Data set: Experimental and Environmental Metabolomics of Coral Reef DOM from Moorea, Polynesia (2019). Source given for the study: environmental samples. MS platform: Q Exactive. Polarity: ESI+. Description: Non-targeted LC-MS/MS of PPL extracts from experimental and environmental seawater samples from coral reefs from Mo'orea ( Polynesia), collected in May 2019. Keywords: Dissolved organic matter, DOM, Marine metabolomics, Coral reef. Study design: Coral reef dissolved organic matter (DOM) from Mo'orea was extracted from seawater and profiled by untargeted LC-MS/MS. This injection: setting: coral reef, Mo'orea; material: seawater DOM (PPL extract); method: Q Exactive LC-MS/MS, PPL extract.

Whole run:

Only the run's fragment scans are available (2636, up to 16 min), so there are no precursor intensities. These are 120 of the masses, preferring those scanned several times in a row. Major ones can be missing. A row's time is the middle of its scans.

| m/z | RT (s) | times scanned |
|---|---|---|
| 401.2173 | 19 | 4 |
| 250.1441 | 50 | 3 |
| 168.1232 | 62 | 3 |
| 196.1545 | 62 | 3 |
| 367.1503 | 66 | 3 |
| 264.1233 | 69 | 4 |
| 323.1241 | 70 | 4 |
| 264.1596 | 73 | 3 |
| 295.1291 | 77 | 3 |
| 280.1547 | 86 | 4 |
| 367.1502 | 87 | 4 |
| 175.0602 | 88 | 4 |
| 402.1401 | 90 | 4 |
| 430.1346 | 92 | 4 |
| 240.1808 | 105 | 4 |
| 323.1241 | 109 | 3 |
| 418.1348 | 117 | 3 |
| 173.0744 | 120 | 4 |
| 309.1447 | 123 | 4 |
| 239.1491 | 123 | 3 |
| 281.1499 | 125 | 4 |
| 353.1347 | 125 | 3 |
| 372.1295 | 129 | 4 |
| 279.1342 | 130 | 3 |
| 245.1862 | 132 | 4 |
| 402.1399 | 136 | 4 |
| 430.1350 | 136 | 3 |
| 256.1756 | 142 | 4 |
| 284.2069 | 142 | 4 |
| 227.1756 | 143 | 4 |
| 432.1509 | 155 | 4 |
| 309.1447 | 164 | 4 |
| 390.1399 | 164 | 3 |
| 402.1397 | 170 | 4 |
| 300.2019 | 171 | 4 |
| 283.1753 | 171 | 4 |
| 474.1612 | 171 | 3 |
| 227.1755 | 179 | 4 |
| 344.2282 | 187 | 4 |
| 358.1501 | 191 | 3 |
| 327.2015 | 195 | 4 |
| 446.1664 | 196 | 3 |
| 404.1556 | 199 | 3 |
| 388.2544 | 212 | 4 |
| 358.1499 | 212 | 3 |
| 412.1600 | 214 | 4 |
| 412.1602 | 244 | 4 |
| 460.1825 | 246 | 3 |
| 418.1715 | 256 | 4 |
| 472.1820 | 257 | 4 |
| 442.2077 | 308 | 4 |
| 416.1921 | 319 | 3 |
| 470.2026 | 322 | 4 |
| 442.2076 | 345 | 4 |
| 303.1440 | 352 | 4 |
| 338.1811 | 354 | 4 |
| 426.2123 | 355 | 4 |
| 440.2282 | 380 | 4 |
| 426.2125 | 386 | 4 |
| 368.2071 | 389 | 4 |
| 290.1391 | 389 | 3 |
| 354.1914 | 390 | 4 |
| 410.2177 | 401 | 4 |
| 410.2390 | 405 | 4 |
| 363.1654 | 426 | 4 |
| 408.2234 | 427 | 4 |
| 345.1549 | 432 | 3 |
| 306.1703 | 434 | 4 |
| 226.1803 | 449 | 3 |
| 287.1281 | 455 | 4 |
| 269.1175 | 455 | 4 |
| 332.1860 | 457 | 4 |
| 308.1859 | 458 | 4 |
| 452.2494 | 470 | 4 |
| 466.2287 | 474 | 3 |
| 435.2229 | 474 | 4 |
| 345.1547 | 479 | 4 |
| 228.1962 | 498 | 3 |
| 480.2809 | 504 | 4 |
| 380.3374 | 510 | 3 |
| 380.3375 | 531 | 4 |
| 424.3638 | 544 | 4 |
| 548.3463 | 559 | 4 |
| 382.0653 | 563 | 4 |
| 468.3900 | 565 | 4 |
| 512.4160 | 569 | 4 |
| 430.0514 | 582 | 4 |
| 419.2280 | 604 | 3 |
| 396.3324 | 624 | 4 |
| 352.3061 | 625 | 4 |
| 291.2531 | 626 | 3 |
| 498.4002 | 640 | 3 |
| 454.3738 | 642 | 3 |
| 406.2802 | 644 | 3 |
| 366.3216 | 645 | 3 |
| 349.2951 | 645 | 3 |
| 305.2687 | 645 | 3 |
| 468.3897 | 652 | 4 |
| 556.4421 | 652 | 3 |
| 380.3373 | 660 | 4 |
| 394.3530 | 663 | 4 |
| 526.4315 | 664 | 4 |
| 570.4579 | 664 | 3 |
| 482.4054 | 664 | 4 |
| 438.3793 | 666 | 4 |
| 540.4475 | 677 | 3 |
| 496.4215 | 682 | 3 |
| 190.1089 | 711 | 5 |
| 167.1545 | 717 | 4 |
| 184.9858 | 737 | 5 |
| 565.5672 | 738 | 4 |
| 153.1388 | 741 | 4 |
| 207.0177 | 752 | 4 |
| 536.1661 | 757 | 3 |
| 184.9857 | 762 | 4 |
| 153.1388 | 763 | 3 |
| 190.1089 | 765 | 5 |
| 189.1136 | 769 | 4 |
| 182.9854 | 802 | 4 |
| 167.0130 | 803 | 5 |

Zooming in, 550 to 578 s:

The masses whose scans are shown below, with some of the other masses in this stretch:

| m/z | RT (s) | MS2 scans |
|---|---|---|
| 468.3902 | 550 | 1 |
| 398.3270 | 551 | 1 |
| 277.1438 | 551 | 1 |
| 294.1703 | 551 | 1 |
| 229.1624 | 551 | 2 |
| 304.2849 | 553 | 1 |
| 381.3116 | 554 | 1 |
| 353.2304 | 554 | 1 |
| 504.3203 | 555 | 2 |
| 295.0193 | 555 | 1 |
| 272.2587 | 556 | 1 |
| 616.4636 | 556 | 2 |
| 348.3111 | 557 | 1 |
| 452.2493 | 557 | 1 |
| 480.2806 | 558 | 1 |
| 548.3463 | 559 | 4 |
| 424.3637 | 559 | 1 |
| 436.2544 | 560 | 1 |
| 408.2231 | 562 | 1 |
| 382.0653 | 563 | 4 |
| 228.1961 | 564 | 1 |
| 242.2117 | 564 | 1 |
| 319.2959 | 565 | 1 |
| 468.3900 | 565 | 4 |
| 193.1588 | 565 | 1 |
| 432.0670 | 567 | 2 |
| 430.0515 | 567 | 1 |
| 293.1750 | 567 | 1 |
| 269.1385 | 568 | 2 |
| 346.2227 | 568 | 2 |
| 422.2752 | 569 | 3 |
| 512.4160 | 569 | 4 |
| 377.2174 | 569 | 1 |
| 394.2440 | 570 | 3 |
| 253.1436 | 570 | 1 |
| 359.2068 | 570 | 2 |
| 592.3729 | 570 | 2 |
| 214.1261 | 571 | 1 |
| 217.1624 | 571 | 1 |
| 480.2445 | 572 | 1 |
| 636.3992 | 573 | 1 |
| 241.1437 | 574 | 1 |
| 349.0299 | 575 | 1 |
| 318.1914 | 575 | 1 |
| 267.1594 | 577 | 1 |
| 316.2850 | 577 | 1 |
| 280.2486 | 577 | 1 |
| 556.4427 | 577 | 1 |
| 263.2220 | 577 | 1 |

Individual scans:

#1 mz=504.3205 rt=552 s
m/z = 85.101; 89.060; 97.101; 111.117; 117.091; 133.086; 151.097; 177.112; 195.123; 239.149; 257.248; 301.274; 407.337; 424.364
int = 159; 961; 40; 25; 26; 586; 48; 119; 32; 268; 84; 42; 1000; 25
Likely C12-alkyl-5-ethoxy-sulfate, CCCCCCCCCCCCOCCOCCOCCOCCOCCOS(=O)(=O)O or a close isomer (C22H46O9S, [M+NH4]+).
Peak assignments:
- 85.101 C6H13+
- 89.060 C4H9O2+
- 97.101 C7H13+
- 133.086 C6H13O3+
- 151.097 C6H15O4+
- 177.112 C8H17O4+
- 239.149 C10H23O6+
- 257.248 C16H33O2+
- 301.274 C18H37O3+
- 407.337 C22H47O6+

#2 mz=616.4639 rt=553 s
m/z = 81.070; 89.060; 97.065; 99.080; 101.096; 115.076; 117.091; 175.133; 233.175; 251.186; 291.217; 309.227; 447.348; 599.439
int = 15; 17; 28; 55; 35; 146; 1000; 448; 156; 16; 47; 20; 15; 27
[M+NH4]+ of C30H62O11: PPG (10), CC(O)COC(C)COC(C)COC(C)COC(C)COC(C)COC(C)COC(C)COC(C)COC(C)CO, or an isomer much like it. Likely class: Organooxygen compounds.
Possible structures for C30H62O11 [M+NH4]+ (probability):
- 48% PPG (10), CC(O)COC(C)COC(C)COC(C)COC(C)COC(C)COC(C)COC(C)COC(C)COC(C)CO
- 10% CC(O)COC(C)COC(C)COC(C)COC(C)COCC(C)OCC(C)OCC(C)OCC(C)OCC(C)O
- 42% other
Peak assignments:
- 99.080 C6H11O+
- 115.076 C6H11O2+
- 117.091 C6H13O2+
- 175.133 C9H19O3+
- 233.175 C12H25O4+
- 291.217 C15H31O5+

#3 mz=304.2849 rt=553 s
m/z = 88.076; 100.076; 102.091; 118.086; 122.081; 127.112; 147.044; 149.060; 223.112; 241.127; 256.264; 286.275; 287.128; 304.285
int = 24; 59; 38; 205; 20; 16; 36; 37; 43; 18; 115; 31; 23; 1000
The ion is C17H38NO3+.
Peak assignments:
- 127.112 C8H15O+
- 256.264 C16H34NO+
- 286.275 C17H36NO2+
- 304.285 C17H38NO3+ precursor

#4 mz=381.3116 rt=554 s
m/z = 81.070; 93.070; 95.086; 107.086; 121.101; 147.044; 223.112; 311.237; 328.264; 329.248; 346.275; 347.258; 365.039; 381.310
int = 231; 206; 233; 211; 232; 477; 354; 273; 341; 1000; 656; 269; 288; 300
Ion formula probably C22H41N2O3+. A better scan would help confirm this.
Peak assignments:
- 81.070 C6H9+
- 93.070 C7H9+
- 95.086 C7H11+
- 107.086 C8H11+
- 121.101 C9H13+
- 147.044 C9H7O2+
- 328.264 C22H34NO+
- 346.275 C22H36NO2+
- 381.310 C22H41N2O3+ precursor

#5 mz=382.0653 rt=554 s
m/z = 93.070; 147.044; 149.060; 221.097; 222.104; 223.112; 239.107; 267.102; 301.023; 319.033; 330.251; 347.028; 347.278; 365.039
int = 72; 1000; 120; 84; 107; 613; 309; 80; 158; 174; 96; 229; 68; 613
C17H21BrNO4+; most likely C17H17BrO4 as [M+NH4]+. No structure assigned.
Peak assignments:
- 93.070 C7H9+
- 147.044 C9H7O2+
- 149.060 C9H9O2+
- 221.097 C16H13O+
- 222.104 C16H14O+•
- 223.112 C16H15O+
- 239.107 C16H15O2+
- 301.023 C16H14BrO+
- 319.033 C16H16BrO2+
- 347.028 C17H16BrO3+
- 365.039 C17H18BrO4+

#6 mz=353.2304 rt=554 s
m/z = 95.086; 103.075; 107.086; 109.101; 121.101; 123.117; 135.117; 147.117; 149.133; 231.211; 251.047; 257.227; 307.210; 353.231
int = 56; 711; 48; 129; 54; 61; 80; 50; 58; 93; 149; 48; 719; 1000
Ion formula probably C18H34NaO5+. A better scan would help confirm this.
Peak assignments:
- 95.086 C7H11+
- 103.075 C5H11O2+
- 107.086 C8H11+
- 109.101 C8H13+
- 121.101 C9H13+
- 123.117 C9H15+
- 135.117 C10H15+
- 147.117 C11H15+
- 149.133 C11H17+
- 231.211 C17H27+
- 353.231 C18H34NaO5+ precursor

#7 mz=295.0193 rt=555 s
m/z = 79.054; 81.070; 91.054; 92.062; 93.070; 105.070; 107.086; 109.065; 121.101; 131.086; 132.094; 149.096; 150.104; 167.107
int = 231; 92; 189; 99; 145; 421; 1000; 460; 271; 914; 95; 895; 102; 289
Fragments with one fitting formula: 93.070 C7H9+, 91.054 C7H7+, 81.070 C6H9+, 79.054 C6H7+.

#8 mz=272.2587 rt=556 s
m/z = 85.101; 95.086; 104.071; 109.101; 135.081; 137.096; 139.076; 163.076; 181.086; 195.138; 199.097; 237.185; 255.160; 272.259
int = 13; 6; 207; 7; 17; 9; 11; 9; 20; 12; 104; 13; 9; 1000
C16H34NO2+; most likely C16H33NO2 as [M+H]+. No structure assigned.
Peak assignments:
- 85.101 C6H13+
- 104.071 C4H10NO2+
- 137.096 C9H13O+
- 272.259 C16H34NO2+ precursor

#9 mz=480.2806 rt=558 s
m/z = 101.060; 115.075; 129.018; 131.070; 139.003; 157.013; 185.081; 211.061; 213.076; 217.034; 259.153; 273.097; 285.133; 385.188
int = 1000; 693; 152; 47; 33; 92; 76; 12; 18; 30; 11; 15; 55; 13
C22H42NO10+; most likely C22H38O10 as [M+NH4]+. No structure assigned. Likely class: Carboxylic acids and derivatives. A better scan would help confirm this.
Peak assignments:
- 101.060 C5H9O2+
- 115.075 C6H11O2+
- 129.018 C5H5O4+
- 131.070 C6H11O3+
- 157.013 C6H5O5+
- 185.081 C9H13O4+

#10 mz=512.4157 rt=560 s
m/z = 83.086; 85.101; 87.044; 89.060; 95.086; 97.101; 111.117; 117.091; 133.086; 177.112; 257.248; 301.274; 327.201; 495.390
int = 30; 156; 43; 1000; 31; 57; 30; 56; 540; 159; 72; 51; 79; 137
Tentatively Dodecylheptaglycol, CCCCCCCCCCCCOCCOCCOCCOCCOCCOCCOCCO or a related isomer (C26H54O8, [M+NH4]+). Likely class: Organooxygen compounds.
Peak assignments:
- 85.101 C6H13+
- 87.044 C4H7O2+
- 89.060 C4H9O2+
- 97.101 C7H13+
- 117.091 C6H13O2+
- 133.086 C6H13O3+
- 177.112 C8H17O4+
- 257.248 C16H33O2+
- 327.201 C14H31O8+
- 495.390 C26H55O8+

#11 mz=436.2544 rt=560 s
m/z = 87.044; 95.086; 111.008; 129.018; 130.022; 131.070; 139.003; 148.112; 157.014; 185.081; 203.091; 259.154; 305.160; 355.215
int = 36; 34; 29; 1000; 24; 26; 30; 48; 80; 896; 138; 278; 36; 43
Tentatively CCCCOC(=O)COC(=O)CC(O)(CC(=O)OCCCC)C(=O)OCCCC or a related isomer (C20H34O9, [M+NH4]+). Likely class: Carboxylic acids and derivatives.
Possible structures for C20H34O9 [M+NH4]+ (probability):
- 14% CCCCOC(=O)COC(=O)CC(O)(CC(=O)OCCCC)C(=O)OCCCC
- 6% CCCCOC(=O)COC(=O)C(O)(CC(=O)OCCCC)CC(=O)OCCCC
- 80% other
Peak assignments:
- 129.018 C5H5O4+
- 157.014 C6H5O5+
- 185.081 C9H13O4+
- 203.091 C9H15O5+
- 259.154 C13H23O5+

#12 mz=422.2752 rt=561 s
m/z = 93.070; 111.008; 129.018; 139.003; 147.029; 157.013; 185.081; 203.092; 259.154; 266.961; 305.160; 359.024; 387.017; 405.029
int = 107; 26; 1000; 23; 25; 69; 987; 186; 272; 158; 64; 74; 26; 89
C20H40NO8+; most likely C20H36O8 as [M+NH4]+. No structure assigned.
Peak assignments:
- 93.070 C7H9+
- 129.018 C5H5O4+
- 157.013 C6H5O5+
- 185.081 C9H13O4+
- 203.092 C9H15O5+
- 259.154 C13H23O5+
- 305.160 C14H25O7+

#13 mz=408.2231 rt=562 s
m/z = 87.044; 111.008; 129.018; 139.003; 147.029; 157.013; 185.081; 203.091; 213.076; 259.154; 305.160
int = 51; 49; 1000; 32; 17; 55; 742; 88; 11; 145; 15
Tentatively CCCCOC(=O)CC(O)(CC(=O)OCC(=O)OCC)C(=O)OCCCC or a related isomer (C18H30O9, [M+NH4]+).
Possible structures for C18H30O9 [M+NH4]+ (probability):
- 9% CCCCOC(=O)CC(O)(CC(=O)OCC(=O)OCC)C(=O)OCCCC
- 7% CCCCOC(=O)CC(O)(CC(=O)OCCCC)C(=O)OCC(=O)OCC
- 6% CCCCOC(=O)CC(O)(CC(=O)OCCCC(=O)O)C(=O)OCCCC (in silico)
- 4% CCCCOC(=O)CC(CC(=O)OCCCC)(OC(=O)OCC)C(=O)OC
- 74% other
Peak assignments:
- 87.044 C4H7O2+
- 111.008 C5H3O3+
- 129.018 C5H5O4+
- 157.013 C6H5O5+
- 185.081 C9H13O4+
- 203.091 C9H15O5+
- 259.154 C13H23O5+

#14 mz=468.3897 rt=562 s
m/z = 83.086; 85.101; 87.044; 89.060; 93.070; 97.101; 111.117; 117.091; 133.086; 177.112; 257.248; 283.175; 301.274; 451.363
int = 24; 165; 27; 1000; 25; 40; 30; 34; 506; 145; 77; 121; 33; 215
C24H54NO7+; most likely C24H50O7 as [M+NH4]+. No structure assigned. Likely class: Organooxygen compounds.
Possible structures for C24H50O7 [M+NH4]+ (probability):
- 38% Hexaethylene glycol monododecyl ether, CCCCCCCCCCCCOCCOCCOCCOCCOCCOCCO
- 5% CCCCCCCCCCC(C)OCCOCCOCCOCCOCCOCCO (in silico)
- 57% other
Peak assignments:
- 85.101 C6H13+
- 257.248 C16H33O2+
- 283.175 C12H27O7+
- 451.363 C24H51O7+

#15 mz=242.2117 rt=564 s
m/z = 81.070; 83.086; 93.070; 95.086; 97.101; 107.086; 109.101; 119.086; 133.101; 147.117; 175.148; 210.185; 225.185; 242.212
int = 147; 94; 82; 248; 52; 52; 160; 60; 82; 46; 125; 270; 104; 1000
The ion is C14H28NO2+.
Peak assignments:
- 81.070 C6H9+
- 83.086 C6H11+
- 93.070 C7H9+
- 95.086 C7H11+
- 97.101 C7H13+
- 107.086 C8H11+
- 109.101 C8H13+
- 119.086 C9H11+
- 133.101 C10H13+
- 147.117 C11H15+
- 175.148 C13H19+
- 210.185 C13H24NO+
- 225.185 C14H25O2+
- 242.212 C14H28NO2+ precursor

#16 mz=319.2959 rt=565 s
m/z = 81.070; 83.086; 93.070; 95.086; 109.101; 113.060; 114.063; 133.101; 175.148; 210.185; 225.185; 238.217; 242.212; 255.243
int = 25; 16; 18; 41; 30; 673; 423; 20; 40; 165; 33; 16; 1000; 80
Ion formula probably C17H39N2O3+. This ion alone may not settle the call.
Peak assignments:
- 95.086 C7H11+
- 113.060 C6H9O2+
- 242.212 C14H28NO2+
- 255.243 C15H31N2O+

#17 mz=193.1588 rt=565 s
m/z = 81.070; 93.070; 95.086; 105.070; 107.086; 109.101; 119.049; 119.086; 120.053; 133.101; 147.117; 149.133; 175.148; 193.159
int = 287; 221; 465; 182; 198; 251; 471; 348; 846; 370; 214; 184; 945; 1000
The ion is C13H21O+. May be an in-source fragment.
Peak assignments:
- 81.070 C6H9+
- 93.070 C7H9+
- 95.086 C7H11+
- 105.070 C8H9+
- 107.086 C8H11+
- 109.101 C8H13+
- 119.086 C9H11+
- 133.101 C10H13+
- 147.117 C11H15+
- 149.133 C11H17+
- 175.148 C13H19+
- 193.159 C13H21O+ precursor

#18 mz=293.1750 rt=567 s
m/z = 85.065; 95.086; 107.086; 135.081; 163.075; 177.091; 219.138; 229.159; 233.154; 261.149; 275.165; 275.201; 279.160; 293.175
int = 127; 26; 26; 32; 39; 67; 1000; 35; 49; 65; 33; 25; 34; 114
The ion is C17H25O4+.
Peak assignments:
- 85.065 C5H9O+
- 177.091 C11H13O2+
- 219.138 C14H19O2+
- 233.154 C15H21O2+
- 261.149 C16H21O3+
- 293.175 C17H25O4+ precursor

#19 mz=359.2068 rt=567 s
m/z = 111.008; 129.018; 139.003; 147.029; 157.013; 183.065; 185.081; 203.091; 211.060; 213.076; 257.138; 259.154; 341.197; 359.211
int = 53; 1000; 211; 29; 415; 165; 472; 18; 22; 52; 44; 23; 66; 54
The ion is C18H31O7+. Likely class: Carboxylic acids and derivatives.
Peak assignments:
- 111.008 C5H3O3+
- 129.018 C5H5O4+
- 157.013 C6H5O5+
- 183.065 C9H11O4+
- 185.081 C9H13O4+
- 213.076 C10H13O5+
- 257.138 C13H21O5+
- 341.197 C18H29O6+
- 359.211 C18H31O7+ precursor

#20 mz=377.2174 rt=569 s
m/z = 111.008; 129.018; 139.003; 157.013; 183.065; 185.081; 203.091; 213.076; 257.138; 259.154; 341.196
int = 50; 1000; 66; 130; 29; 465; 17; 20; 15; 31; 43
C18H33O8+; most likely C18H32O8 as [M+H]+. No structure assigned. Likely class: Carboxylic acids and derivatives.
Peak assignments:
- 111.008 C5H3O3+
- 129.018 C5H5O4+
- 157.013 C6H5O5+
- 185.081 C9H13O4+
- 341.196 C18H29O6+

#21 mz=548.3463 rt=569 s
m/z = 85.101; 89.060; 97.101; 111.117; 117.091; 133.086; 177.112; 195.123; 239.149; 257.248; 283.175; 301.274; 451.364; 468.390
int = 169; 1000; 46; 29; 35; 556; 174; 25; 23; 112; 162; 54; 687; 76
Tentatively CCCCCCCCCCCCOCCOCCOCCOCCOCCOCCOS(=O)(=O)O or a related isomer (C24H50O10S, [M+NH4]+). Likely class: Organic sulfuric acids and derivatives.
Peak assignments:
- 85.101 C6H13+
- 89.060 C4H9O2+
- 97.101 C7H13+
- 133.086 C6H13O3+
- 177.112 C8H17O4+
- 257.248 C16H33O2+
- 283.175 C12H27O7+
- 301.274 C18H37O3+
- 451.364 C24H51O7+

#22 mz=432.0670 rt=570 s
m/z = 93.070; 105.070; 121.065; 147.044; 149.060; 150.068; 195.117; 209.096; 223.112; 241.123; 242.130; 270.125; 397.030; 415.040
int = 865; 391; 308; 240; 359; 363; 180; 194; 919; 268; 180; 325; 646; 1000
Ion formula probably C18H19BrN5O3+.
Peak assignments:
- 93.070 C7H9+
- 105.070 C8H9+
- 121.065 C8H9O+
- 147.044 C9H7O2+
- 149.060 C9H9O2+
- 150.068 C9H10O2+•
- 195.117 C15H15+
- 209.096 C15H13O+
- 397.030 C18H14BrN4O2+
- 415.040 C18H16BrN4O3+

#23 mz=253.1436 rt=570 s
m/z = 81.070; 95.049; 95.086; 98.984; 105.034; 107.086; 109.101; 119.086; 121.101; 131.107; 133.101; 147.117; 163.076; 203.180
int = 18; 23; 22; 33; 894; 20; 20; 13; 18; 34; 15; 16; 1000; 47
C14H21O4+; most likely C14H20O4 as [M+H]+. No structure assigned. Likely class: Benzene and substituted derivatives.
Possible structures for C14H20O4 [M+H]+ (probability):
- 9% 1-(1-methoxypropan-2-yloxy)propan-2-yl benzoate, COCC(C)OCC(C)OC(=O)c1ccccc1
- 7% 3-(3-methoxypropoxy)propyl benzoate, COCCCOCCCOC(=O)c1ccccc1
- 5% 2-(2-methoxypropoxy)propyl benzoate, COC(C)COC(C)COC(=O)c1ccccc1
- 79% other
Peak assignments:
- 105.034 C7H5O+
- 163.076 C10H11O2+

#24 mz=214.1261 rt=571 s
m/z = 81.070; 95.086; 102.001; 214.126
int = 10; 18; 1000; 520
C11H19NOS, seen as [M+H]+; assigned to Octhilinone, CCCCCCCCn1sccc1=O.
Possible structures for C11H19NOS [M+H]+ (probability):
- 94% Octhilinone, CCCCCCCCn1sccc1=O
- 6% other
Peak assignments:
- 102.001 C3H4NOS+
- 214.126 C11H20NOS+ precursor

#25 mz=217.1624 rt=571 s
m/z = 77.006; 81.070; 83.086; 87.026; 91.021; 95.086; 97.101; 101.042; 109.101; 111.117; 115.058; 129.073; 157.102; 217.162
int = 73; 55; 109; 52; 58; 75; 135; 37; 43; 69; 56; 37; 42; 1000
C12H25OS+; most likely C12H24OS as [M+H]+. No structure assigned.
Peak assignments:
- 77.006 C2H5OS+
- 81.070 C6H9+
- 83.086 C6H11+
- 87.026 C4H7S+
- 91.021 C3H7OS+
- 95.086 C7H11+
- 97.101 C7H13+
- 101.042 C5H9S+
- 109.101 C8H13+
- 111.117 C8H15+
- 115.058 C6H11S+
- 129.073 C7H13S+
- 217.162 C12H25OS+ precursor

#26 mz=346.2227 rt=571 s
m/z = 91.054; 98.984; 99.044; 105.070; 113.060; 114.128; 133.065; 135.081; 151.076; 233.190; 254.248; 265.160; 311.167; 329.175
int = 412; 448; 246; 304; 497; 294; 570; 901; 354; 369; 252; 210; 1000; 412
The ion is C17H32NO6+. A better scan would help confirm this.
Peak assignments:
- 91.054 C7H7+
- 99.044 C5H7O2+
- 105.070 C8H9+
- 113.060 C6H9O2+
- 133.065 C9H9O+
- 135.081 C9H11O+
- 151.076 C9H11O2+
- 233.190 C16H25O+

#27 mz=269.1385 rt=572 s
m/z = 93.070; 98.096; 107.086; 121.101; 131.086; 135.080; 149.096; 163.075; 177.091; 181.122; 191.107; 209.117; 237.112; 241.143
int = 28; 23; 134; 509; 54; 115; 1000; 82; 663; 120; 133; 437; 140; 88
The ion is C14H21O5+.
Peak assignments:
- 107.086 C8H11+
- 121.101 C9H13+
- 131.086 C10H11+
- 135.080 C9H11O+
- 149.096 C10H13O+
- 163.075 C10H11O2+
- 177.091 C11H13O2+
- 181.122 C11H17O2+
- 191.107 C12H15O2+
- 209.117 C12H17O3+
- 237.112 C13H17O4+
- 241.143 C13H21O4+

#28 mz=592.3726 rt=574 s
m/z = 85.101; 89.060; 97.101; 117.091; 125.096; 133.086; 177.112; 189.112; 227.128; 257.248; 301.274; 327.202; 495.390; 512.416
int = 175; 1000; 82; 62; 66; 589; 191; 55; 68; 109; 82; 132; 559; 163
Tentatively CCCCCCCCCCCCOCCOCCOCCOCCOCCOCCOCCOS(=O)(=O)O or a related isomer (C26H54O11S, [M+NH4]+). Likely class: Organic sulfuric acids and derivatives.
Peak assignments:
- 85.101 C6H13+
- 89.060 C4H9O2+
- 97.101 C7H13+
- 117.091 C6H13O2+
- 125.096 C8H13O+
- 133.086 C6H13O3+
- 177.112 C8H17O4+
- 189.112 C9H17O4+
- 227.128 C12H19O4+
- 257.248 C16H33O2+
- 301.274 C18H37O3+
- 327.202 C14H31O8+
- 495.390 C26H55O8+

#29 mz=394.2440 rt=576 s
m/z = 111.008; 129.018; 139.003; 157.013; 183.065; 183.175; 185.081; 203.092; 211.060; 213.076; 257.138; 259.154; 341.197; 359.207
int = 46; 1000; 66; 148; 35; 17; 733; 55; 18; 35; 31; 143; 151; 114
Comes out with scan 20, and the two masses fit one molecule, C18H32O8, as [M+H]+ there and [M+NH4]+ here. That would make the ion C18H36NO8+.
Peak assignments:
- 111.008 C5H3O3+
- 129.018 C5H5O4+
- 157.013 C6H5O5+
- 185.081 C9H13O4+
- 203.092 C9H15O5+
- 259.154 C13H23O5+
- 341.197 C18H29O6+
- 359.207 C18H31O7+

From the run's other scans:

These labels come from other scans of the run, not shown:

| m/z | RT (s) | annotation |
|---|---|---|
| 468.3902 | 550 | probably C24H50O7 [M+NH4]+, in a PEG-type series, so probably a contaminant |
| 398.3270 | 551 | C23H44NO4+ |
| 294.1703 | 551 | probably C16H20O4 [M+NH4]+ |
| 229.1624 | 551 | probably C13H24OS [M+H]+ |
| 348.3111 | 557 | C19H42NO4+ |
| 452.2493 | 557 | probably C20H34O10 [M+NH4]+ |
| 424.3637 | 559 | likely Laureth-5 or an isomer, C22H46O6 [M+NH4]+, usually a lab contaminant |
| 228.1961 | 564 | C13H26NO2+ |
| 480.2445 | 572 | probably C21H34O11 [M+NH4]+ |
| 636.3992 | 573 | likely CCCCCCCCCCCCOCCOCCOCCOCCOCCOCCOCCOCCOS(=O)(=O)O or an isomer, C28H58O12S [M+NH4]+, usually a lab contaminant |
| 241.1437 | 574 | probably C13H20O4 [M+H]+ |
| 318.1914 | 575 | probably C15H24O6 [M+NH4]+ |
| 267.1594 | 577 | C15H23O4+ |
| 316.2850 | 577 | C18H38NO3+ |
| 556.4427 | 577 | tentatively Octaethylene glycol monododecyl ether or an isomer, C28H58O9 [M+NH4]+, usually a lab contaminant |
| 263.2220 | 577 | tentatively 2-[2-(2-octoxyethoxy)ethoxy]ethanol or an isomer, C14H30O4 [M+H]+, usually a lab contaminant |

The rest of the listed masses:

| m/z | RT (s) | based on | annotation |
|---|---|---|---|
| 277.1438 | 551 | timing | probably [M+H]+ of the molecule that gives 294.1703 (C16H20O4) |
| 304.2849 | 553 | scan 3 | C17H38NO3+ |
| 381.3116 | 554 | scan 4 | tentatively C22H41N2O3+ |
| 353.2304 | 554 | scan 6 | tentatively C18H34NaO5+ |
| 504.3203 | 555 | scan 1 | likely C12-alkyl-5-ethoxy-sulfate or an isomer, C22H46O9S [M+NH4]+, usually a lab contaminant |
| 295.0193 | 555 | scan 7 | not assigned |
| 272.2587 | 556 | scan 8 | probably C16H33NO2 [M+H]+ |
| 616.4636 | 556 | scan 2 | PPG (10) or an isomer, C30H62O11 [M+NH4]+, usually a lab contaminant |
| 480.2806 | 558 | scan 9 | probably C22H38O10 [M+NH4]+ |
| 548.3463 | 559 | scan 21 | tentatively CCCCCCCCCCCCOCCOCCOCCOCCOCCOCCOS(=O)(=O)O or an isomer, C24H50O10S [M+NH4]+, usually a lab contaminant |
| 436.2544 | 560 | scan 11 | tentatively CCCCOC(=O)COC(=O)CC(O)(CC(=O)OCCCC)C(=O)OCCCC or an isomer, C20H34O9 [M+NH4]+, usually a lab contaminant |
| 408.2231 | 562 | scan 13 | tentatively CCCCOC(=O)CC(O)(CC(=O)OCC(=O)OCC)C(=O)OCCCC or an isomer, C18H30O9 [M+NH4]+ |
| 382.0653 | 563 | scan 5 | probably C17H17BrO4 [M+NH4]+ |
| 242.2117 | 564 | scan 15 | C14H28NO2+ |
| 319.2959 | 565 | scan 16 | tentatively C17H39N2O3+ |
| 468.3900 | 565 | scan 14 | probably C24H50O7 [M+NH4]+, in a PEG-type series, so probably a contaminant |
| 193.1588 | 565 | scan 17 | C13H21O+ |
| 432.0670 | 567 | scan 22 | tentatively C18H19BrN5O3+ |
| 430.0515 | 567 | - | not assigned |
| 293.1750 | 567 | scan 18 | C17H25O4+ |
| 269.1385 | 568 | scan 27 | C14H21O5+ |
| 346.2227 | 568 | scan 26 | probably C17H32NO6+ |
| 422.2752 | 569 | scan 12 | probably C20H36O8 [M+NH4]+ |
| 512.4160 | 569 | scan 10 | tentatively Dodecylheptaglycol or an isomer, C26H54O8 [M+NH4]+, usually a lab contaminant |
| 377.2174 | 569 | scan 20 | probably C18H32O8 [M+H]+ |
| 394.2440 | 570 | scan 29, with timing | probably [M+NH4]+ of the molecule that gives 377.2174 (C18H32O8) |
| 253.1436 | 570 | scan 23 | probably C14H20O4 [M+H]+ |
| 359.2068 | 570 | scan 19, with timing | probably [M+H-H2O]+ of the molecule that gives 377.2174 (C18H32O8) |
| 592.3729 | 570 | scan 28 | tentatively CCCCCCCCCCCCOCCOCCOCCOCCOCCOCCOCCOS(=O)(=O)O or an isomer, C26H54O11S [M+NH4]+, usually a lab contaminant |
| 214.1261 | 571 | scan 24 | Octhilinone, C11H19NOS [M+H]+, usually a lab contaminant |
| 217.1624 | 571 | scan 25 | probably C12H24OS [M+H]+ |
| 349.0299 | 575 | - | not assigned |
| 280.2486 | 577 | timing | probably [M+NH4]+ of the molecule that gives 263.2220 (tentatively 2-[2-(2-octoxyethoxy)ethoxy]ethanol or an isomer), usually a lab contaminant |

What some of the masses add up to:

- At 551 s, 2 masses probably come from one molecule, C16H20O4: 294.1703 [M+NH4]+ and 277.1438 [M+H]+.
- At 569 s, 3 masses probably come from one molecule, C18H32O8: 377.2174 [M+H]+, 394.2440 [M+NH4]+ and 359.2068 [M+H-H2O]+.
- At 577 s, 2 masses probably come from one molecule, tentatively 2-[2-(2-octoxyethoxy)ethoxy]ethanol or an isomer (C14H30O4), usually a lab contaminant: 263.2220 [M+H]+ and 280.2486 [M+NH4]+.